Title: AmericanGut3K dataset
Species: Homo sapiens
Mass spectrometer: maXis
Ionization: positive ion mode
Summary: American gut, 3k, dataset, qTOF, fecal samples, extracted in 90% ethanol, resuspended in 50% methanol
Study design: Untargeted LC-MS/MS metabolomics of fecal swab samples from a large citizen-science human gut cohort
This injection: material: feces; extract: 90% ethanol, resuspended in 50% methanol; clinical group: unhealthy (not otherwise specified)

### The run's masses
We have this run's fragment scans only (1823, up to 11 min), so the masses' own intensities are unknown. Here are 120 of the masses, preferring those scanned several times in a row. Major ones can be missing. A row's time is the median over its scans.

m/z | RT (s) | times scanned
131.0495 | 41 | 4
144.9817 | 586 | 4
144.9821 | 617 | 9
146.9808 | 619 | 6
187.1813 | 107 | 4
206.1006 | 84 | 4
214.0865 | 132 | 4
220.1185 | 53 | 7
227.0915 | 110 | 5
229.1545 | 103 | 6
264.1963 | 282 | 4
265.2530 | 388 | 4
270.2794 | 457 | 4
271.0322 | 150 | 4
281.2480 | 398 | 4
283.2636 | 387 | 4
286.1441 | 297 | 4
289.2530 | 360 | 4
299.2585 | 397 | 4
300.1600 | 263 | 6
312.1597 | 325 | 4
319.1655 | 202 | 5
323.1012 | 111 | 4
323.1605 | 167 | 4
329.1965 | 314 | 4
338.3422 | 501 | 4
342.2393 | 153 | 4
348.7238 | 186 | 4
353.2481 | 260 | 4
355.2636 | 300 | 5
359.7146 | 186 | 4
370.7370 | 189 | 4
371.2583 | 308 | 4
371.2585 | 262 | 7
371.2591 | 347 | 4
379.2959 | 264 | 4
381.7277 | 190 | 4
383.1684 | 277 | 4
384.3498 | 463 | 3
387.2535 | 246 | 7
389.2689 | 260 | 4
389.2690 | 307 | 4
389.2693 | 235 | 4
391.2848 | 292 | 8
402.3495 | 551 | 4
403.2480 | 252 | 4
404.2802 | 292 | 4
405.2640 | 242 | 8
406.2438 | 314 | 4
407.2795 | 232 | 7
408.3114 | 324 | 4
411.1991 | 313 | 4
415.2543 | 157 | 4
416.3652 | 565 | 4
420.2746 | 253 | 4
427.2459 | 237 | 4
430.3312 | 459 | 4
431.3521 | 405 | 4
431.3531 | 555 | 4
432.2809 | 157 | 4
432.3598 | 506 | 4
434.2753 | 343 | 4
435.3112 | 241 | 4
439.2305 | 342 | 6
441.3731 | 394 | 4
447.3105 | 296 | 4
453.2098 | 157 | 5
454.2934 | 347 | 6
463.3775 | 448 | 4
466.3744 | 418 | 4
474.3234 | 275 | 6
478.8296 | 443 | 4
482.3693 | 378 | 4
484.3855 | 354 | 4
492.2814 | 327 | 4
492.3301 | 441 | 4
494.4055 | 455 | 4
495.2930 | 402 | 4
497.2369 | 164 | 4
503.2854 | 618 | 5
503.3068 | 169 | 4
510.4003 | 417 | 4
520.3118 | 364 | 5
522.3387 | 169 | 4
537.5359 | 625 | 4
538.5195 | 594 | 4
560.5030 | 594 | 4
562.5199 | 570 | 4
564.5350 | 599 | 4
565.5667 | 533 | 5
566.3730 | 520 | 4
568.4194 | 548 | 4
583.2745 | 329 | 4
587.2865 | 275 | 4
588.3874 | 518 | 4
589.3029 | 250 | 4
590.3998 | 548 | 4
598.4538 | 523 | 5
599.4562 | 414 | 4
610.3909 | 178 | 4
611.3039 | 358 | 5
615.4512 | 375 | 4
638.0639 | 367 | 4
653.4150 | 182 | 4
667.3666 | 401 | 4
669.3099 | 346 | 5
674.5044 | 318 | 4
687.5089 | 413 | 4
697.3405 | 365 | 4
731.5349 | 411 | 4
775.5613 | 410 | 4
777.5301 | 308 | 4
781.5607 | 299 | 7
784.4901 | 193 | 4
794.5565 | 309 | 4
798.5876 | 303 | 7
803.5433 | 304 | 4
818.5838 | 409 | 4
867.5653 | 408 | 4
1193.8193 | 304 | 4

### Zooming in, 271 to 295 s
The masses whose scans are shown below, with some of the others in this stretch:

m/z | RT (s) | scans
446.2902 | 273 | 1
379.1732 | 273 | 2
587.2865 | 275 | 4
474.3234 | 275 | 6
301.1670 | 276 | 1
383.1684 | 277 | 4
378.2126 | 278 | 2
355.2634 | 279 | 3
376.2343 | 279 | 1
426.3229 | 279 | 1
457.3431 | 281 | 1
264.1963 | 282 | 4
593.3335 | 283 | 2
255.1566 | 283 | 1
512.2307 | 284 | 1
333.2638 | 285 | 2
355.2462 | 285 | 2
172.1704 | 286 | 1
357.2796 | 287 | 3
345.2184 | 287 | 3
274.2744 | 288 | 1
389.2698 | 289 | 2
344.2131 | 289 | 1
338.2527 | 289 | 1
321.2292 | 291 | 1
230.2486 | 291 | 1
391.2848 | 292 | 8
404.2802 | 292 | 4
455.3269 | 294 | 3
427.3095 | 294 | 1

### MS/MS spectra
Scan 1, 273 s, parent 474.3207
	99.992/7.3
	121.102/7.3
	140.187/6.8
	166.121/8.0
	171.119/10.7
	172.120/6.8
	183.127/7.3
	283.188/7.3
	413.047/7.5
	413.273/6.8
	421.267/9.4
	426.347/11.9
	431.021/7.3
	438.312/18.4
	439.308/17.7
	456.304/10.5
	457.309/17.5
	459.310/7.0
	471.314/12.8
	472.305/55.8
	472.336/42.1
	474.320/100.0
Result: Tentative composition C28H44NO5+. This scan alone may not settle the call.

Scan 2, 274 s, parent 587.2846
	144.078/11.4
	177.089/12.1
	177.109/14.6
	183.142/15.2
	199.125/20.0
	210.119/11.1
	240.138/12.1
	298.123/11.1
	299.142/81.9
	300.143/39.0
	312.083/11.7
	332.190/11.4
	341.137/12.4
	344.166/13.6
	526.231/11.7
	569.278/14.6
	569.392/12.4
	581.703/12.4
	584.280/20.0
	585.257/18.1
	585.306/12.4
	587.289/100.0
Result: Tentative composition C33H39N4O6+. This scan alone may not settle the call.
Peak formulas, by exact mass: 587.289 = precursor | 569.278 = C33H37N4O5+ (H2O lost) | 344.166 = C23H22NO2+ | 341.137 = C18H19N3O4+• | 332.190 = C22H24N2O+• | 299.142 = C20H17N3+• | 298.123 = C21H16NO+ | 240.138 = C14H16N4+• | 144.078 = C5H10N3O2+
Chance of each structure for C33H38N4O6 [M+H]+: CC=C1C(=Cc2[nH]c(C=c3[nH]c(=CC4=NC(=O)C(CC)=C4C)c(C)c3CCC(=O)O)c(CCC(=O)O)c2C)N=C(O)C1C: 0.10 | other: 0.90

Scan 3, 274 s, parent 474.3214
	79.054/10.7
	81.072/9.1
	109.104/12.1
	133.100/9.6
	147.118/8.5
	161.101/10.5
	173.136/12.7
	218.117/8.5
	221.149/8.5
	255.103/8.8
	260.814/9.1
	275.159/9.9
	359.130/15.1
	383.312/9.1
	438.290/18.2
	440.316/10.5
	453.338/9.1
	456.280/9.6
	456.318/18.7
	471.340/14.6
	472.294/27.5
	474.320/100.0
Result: Tentative composition C28H44NO5+.

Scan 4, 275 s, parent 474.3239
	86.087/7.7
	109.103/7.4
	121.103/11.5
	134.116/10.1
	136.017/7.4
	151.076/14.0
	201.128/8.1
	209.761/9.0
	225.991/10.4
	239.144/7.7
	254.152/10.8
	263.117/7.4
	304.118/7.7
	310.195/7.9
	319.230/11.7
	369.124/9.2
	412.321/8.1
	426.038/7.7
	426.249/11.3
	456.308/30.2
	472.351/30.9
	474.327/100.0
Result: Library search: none. No confident formula. Small ions: 151.076 C9H11O2+.

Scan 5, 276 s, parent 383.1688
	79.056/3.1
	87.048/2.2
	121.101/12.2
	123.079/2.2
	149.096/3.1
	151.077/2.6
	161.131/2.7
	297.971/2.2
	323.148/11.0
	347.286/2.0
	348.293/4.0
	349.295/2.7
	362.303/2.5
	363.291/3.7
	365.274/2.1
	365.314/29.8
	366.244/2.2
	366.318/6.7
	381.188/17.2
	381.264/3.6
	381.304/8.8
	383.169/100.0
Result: Tentative composition C17H28NaO8+. This scan alone may not settle the call.

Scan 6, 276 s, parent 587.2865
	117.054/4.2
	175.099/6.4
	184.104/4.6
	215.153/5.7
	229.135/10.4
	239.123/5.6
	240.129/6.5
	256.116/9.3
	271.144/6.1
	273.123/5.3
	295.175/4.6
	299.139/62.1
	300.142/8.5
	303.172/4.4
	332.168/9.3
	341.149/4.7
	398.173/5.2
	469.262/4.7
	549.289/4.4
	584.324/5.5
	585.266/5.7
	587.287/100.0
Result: Tentative composition C33H39N4O6+. Class: Tetrapyrroles and derivatives.
Peak formulas, by exact mass: 587.287 = precursor | 469.262 = C29H33N4O2+ | 398.173 = C21H24N3O5+ | 341.149 = C19H21N2O4+ | 303.172 = C17H23N2O3+ | 299.139 = C17H19N2O3+ | 273.123 = C15H17N2O3+ | 271.144 = C16H19N2O2+ | 256.116 = C10H16N4O4+• | 175.099 = C9H11N4+
Chance of each structure for C33H38N4O6 [M+H]+: CC=C1C(=Cc2[nH]c(C=c3[nH]c(=CC4=NC(=O)C(CC)=C4C)c(C)c3CCC(=O)O)c(CCC(=O)O)c2C)N=C(O)C1C: 0.14 | CCC1=C(C)C(C=c2[nH]c(=Cc3[nH]c(C=C4NC(=O)C(C)=C4CC)c(C)c3CCC(=O)O)c(CCC(=O)O)c2C)=NC1=O: 0.07 | other: 0.79

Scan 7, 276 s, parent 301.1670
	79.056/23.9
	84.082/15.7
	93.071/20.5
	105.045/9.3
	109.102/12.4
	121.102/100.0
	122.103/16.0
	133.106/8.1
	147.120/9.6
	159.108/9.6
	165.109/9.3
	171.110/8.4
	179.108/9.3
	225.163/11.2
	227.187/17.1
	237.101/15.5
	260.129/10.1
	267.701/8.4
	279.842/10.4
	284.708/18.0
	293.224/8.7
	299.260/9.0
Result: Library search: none. No confident formula. Small ions: 121.102 C9H13+, 105.045 C6H5N2+.

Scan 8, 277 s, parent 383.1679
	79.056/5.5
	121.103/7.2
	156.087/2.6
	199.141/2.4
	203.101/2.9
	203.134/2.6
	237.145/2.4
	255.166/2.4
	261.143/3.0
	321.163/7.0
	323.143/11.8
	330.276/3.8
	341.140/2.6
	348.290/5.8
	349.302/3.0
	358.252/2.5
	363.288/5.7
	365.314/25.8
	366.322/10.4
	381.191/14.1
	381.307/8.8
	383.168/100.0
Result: Tentative composition C17H28NaO8+. This scan alone may not settle the call.

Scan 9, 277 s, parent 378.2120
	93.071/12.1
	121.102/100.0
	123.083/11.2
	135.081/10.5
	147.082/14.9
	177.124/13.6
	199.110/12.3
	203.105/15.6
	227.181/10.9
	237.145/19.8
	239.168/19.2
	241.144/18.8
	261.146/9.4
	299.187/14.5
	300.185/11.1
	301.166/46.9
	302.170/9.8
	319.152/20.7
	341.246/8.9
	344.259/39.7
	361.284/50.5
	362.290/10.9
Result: Tentative composition C17H32NO8+.

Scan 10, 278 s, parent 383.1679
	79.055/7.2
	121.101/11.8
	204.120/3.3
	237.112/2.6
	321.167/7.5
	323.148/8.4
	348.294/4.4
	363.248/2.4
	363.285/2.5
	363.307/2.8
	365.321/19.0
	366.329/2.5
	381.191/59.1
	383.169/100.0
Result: Tentative composition C17H28NaO8+. This scan alone may not settle the call.

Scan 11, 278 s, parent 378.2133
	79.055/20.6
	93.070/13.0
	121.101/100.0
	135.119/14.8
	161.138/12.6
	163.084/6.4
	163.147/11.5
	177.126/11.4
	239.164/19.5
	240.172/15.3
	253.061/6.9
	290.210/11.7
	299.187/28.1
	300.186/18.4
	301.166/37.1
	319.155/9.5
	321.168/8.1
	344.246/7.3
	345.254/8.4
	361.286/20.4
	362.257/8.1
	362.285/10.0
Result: Likely formula C17H28O8 ([M+NH4]+, ion C17H32NO8+). Class: Carboxylic acids and derivatives. This scan alone may not settle the call.
Peak formulas, by exact mass: 301.166 = C15H25O6+ (C2H7NO2 lost) | 299.187 = C16H27O5+ (CH5NO3 lost) | 239.164 = C14H23O3+ | 121.101 = C9H13+ | 93.070 = C7H9+ | 79.055 = C6H7+
Chance of each structure for C17H28O8 [M+NH4]+: [5-acetyloxy-3,3-bis(2-acetyloxyethyl)pentyl] acetate, CC(=O)OCCC(CCOC(C)=O)(CCOC(C)=O)CCOC(C)=O: 0.13 | 4,6,8-triacetyloxynonan-2-yl acetate, CC(=O)OC(C)CC(CC(CC(C)OC(C)=O)OC(C)=O)OC(C)=O: 0.10 | [(2R,3R,4R,5S)-3,4,5-triacetyloxynonan-2-yl] acetate, CCCCC(OC(C)=O)C(OC(C)=O)C(OC(C)=O)C(C)OC(C)=O: 0.05 | other: 0.72

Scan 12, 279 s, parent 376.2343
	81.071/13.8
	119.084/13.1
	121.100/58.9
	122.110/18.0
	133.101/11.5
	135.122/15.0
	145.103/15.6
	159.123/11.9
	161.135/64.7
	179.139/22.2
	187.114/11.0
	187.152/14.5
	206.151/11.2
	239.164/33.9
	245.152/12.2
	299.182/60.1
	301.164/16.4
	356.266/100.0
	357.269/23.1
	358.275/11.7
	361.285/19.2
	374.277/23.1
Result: The ion is C18H34NO7+. This scan alone may not settle the call. Some main peaks are unassigned, so the spectrum may be mixed.

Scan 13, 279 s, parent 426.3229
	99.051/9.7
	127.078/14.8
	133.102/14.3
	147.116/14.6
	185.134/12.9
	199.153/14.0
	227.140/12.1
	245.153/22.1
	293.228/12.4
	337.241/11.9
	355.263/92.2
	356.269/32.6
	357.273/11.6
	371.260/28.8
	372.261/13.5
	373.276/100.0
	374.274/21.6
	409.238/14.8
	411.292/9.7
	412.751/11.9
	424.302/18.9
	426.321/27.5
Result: Tentatively cholic acid, CC(CCC(=O)O)C1CCC2C3C(O)CC4CC(O)CCC4(C)C3CC(O)C12C or a related isomer (C24H40O5, [M+NH4]+).

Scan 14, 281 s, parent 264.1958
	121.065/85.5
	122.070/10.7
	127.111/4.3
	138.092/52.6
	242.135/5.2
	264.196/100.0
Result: Likely formula C16H25NO2 ([M+H]+, ion C16H26NO2+). This scan alone may not settle the call.
Peak formulas, by exact mass: 264.196 = precursor | 138.092 = C8H12NO+ | 127.111 = C8H15O+ | 121.065 = C8H9O+
Chance of each structure for C16H25NO2 [M+H]+: N-[2-(4-hydroxyphenyl)ethyl]octanamide, CCCCCCCC(=O)NCCc1ccc(O)cc1: 0.25 | other: 0.75

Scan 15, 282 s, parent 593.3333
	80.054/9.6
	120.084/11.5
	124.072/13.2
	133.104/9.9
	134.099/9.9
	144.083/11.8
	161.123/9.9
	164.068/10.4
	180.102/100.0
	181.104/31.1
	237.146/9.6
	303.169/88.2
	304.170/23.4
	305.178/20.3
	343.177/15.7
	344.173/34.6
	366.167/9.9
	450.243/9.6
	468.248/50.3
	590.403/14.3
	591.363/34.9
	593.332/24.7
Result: Likely formula C33H44N4O6 ([M+H]+, ion C33H45N4O6+). Class: Tetrapyrroles and derivatives.
Peak formulas, by exact mass: 593.332 = precursor | 450.243 = C31H32NO2+ | 366.167 = C17H24N3O6+ | 343.177 = C18H23N4O3+ | 237.146 = C9H21N2O5+ | 180.102 = C10H14NO2+
Chance of each structure for C33H44N4O6 [M+H]+: Urobilinogen, CCC1=C(C)C(Cc2[nH]c(Cc3[nH]c(CC4NC(=O)C(C)=C4CC)c(C)c3CCC(=O)O)c(CCC(=O)O)c2C)NC1=O: 0.46 | other: 0.54

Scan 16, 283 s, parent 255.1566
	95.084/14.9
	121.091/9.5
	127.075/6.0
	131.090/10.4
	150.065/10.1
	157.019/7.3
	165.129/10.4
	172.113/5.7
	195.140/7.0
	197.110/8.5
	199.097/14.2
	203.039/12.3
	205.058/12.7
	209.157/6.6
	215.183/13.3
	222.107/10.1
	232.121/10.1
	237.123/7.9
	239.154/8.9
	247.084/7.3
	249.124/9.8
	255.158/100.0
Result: Tentative composition C12H24NaO4+. This scan alone may not settle the call.

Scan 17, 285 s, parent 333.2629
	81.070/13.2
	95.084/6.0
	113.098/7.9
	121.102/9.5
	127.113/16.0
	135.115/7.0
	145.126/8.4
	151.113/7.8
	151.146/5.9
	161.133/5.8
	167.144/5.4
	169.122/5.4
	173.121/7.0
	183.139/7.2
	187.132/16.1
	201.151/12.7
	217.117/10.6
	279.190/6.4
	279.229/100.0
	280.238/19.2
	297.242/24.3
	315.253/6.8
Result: The ion is C18H37O5+. This scan alone may not settle the call.

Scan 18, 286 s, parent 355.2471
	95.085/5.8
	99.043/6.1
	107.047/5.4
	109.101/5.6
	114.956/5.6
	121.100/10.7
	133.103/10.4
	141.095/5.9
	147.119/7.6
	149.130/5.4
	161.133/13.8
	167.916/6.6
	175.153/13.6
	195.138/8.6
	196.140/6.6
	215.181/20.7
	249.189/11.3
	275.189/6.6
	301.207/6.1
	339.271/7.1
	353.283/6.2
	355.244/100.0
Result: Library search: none. No confident formula. Small ions: 161.133 C12H17+, 109.101 C8H13+, 95.085 C7H11+.

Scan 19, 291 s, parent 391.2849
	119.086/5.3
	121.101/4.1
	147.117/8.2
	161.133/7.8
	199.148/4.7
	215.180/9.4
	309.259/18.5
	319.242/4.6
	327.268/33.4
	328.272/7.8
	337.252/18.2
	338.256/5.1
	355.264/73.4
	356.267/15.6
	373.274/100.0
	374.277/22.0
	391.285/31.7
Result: The ion is C24H39O4+. Class: Steroids and steroid derivatives. May be an in-source fragment.
Peak formulas, by exact mass: 391.285 = precursor | 373.274 = C24H37O3+ (H2O lost) | 355.264 = C24H35O2+ (2 H2O lost) | 327.268 = C23H35O+ (CH2O2 + H2O lost) | 319.242 = C24H31+ | 309.259 = C23H33+ | 215.180 = C16H23+ | 199.148 = C15H19+ | 161.133 = C12H17+ | 147.117 = C11H15+ | 119.086 = C9H11+

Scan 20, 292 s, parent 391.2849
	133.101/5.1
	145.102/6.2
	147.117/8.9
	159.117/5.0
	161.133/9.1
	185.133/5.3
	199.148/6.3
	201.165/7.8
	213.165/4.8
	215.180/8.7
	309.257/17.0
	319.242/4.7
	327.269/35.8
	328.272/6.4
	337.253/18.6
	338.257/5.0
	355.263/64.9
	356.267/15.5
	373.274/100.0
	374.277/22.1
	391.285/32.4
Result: Tentative: 12-Ketolithocholic acid (C24H38O4, [M+H]+), CC(CCC(=O)O)C1CCC2C3CCC4CC(O)CCC4(C)C3CC(=O)C12C, or a close isomer.
Peak formulas, by exact mass: 391.285 = precursor | 373.274 = C24H37O3+ (H2O lost) | 355.263 = C24H35O2+ (2 H2O lost) | 337.253 = C24H33O+ (3 H2O lost) | 327.269 = C23H35O+ (CH2O2 + H2O lost) | 319.242 = C24H31+ | 215.180 = C16H23+ | 213.165 = C16H21+ | 201.165 = C15H21+ | 199.148 = C15H19+ | 185.133 = C14H17+ | 161.133 = C12H17+ | 159.117 = C12H15+ | 147.117 = C11H15+ | 145.102 = C11H13+ | 133.101 = C10H13+

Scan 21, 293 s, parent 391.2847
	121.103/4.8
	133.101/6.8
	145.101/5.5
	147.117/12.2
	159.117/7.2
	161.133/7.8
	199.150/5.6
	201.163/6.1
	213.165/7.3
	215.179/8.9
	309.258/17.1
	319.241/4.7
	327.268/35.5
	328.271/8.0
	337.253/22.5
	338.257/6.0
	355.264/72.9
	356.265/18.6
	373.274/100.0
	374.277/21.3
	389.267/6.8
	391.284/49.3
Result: [M+H]+ of C24H38O4. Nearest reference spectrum 12-Ketolithocholic acid, CC(CCC(=O)O)C1CCC2C3CCC4CC(O)CCC4(C)C3CC(=O)C12C; the fit is partial, so an isomer is as likely.
Peak formulas, by exact mass: 391.284 = precursor | 373.274 = C24H37O3+ (H2O lost) | 355.264 = C24H35O2+ (2 H2O lost) | 337.253 = C24H33O+ (3 H2O lost) | 327.268 = C23H35O+ (CH2O2 + H2O lost) | 309.258 = C23H33+ | 213.165 = C16H21+ | 161.133 = C12H17+ | 159.117 = C12H15+ | 147.117 = C11H15+ | 145.101 = C11H13+ | 133.101 = C10H13+

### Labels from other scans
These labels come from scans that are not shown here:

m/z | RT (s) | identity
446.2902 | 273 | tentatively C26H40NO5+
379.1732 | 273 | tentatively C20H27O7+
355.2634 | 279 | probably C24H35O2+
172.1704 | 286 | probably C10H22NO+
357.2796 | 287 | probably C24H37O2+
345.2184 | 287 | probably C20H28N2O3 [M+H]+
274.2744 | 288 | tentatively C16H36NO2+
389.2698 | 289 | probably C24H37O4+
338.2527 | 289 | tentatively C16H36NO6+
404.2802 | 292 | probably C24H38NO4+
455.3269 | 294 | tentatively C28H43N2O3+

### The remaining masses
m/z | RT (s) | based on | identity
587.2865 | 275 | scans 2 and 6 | tentatively C33H39N4O6+
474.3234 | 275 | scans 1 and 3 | tentatively C28H44NO5+
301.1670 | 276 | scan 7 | unknown
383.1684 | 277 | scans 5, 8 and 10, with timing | probably [M+Na]+ of the molecule that gives 378.2126 (C17H28O8)
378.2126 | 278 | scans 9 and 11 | probably C17H28O8 [M+NH4]+
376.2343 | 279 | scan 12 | probably C18H34NO7+ (the spectrum may be mixed)
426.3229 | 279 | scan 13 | tentatively cholic acid or an isomer, C24H40O5 [M+NH4]+
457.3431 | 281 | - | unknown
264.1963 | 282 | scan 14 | probably C16H25NO2 [M+H]+
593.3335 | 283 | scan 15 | probably C33H44N4O6 [M+H]+
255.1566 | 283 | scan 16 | tentatively C12H24NaO4+
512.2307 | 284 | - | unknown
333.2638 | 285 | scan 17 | probably C18H37O5+
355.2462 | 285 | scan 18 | unknown
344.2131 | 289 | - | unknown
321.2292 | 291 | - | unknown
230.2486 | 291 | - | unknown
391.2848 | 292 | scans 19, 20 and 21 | tentatively 12-Ketolithocholic acid or an isomer, C24H38O4 [M+H]+
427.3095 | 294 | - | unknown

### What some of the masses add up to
- At 278 s, 2 masses probably come from one molecule, C17H28O8: 378.2126 [M+NH4]+ and 383.1684 [M+Na]+.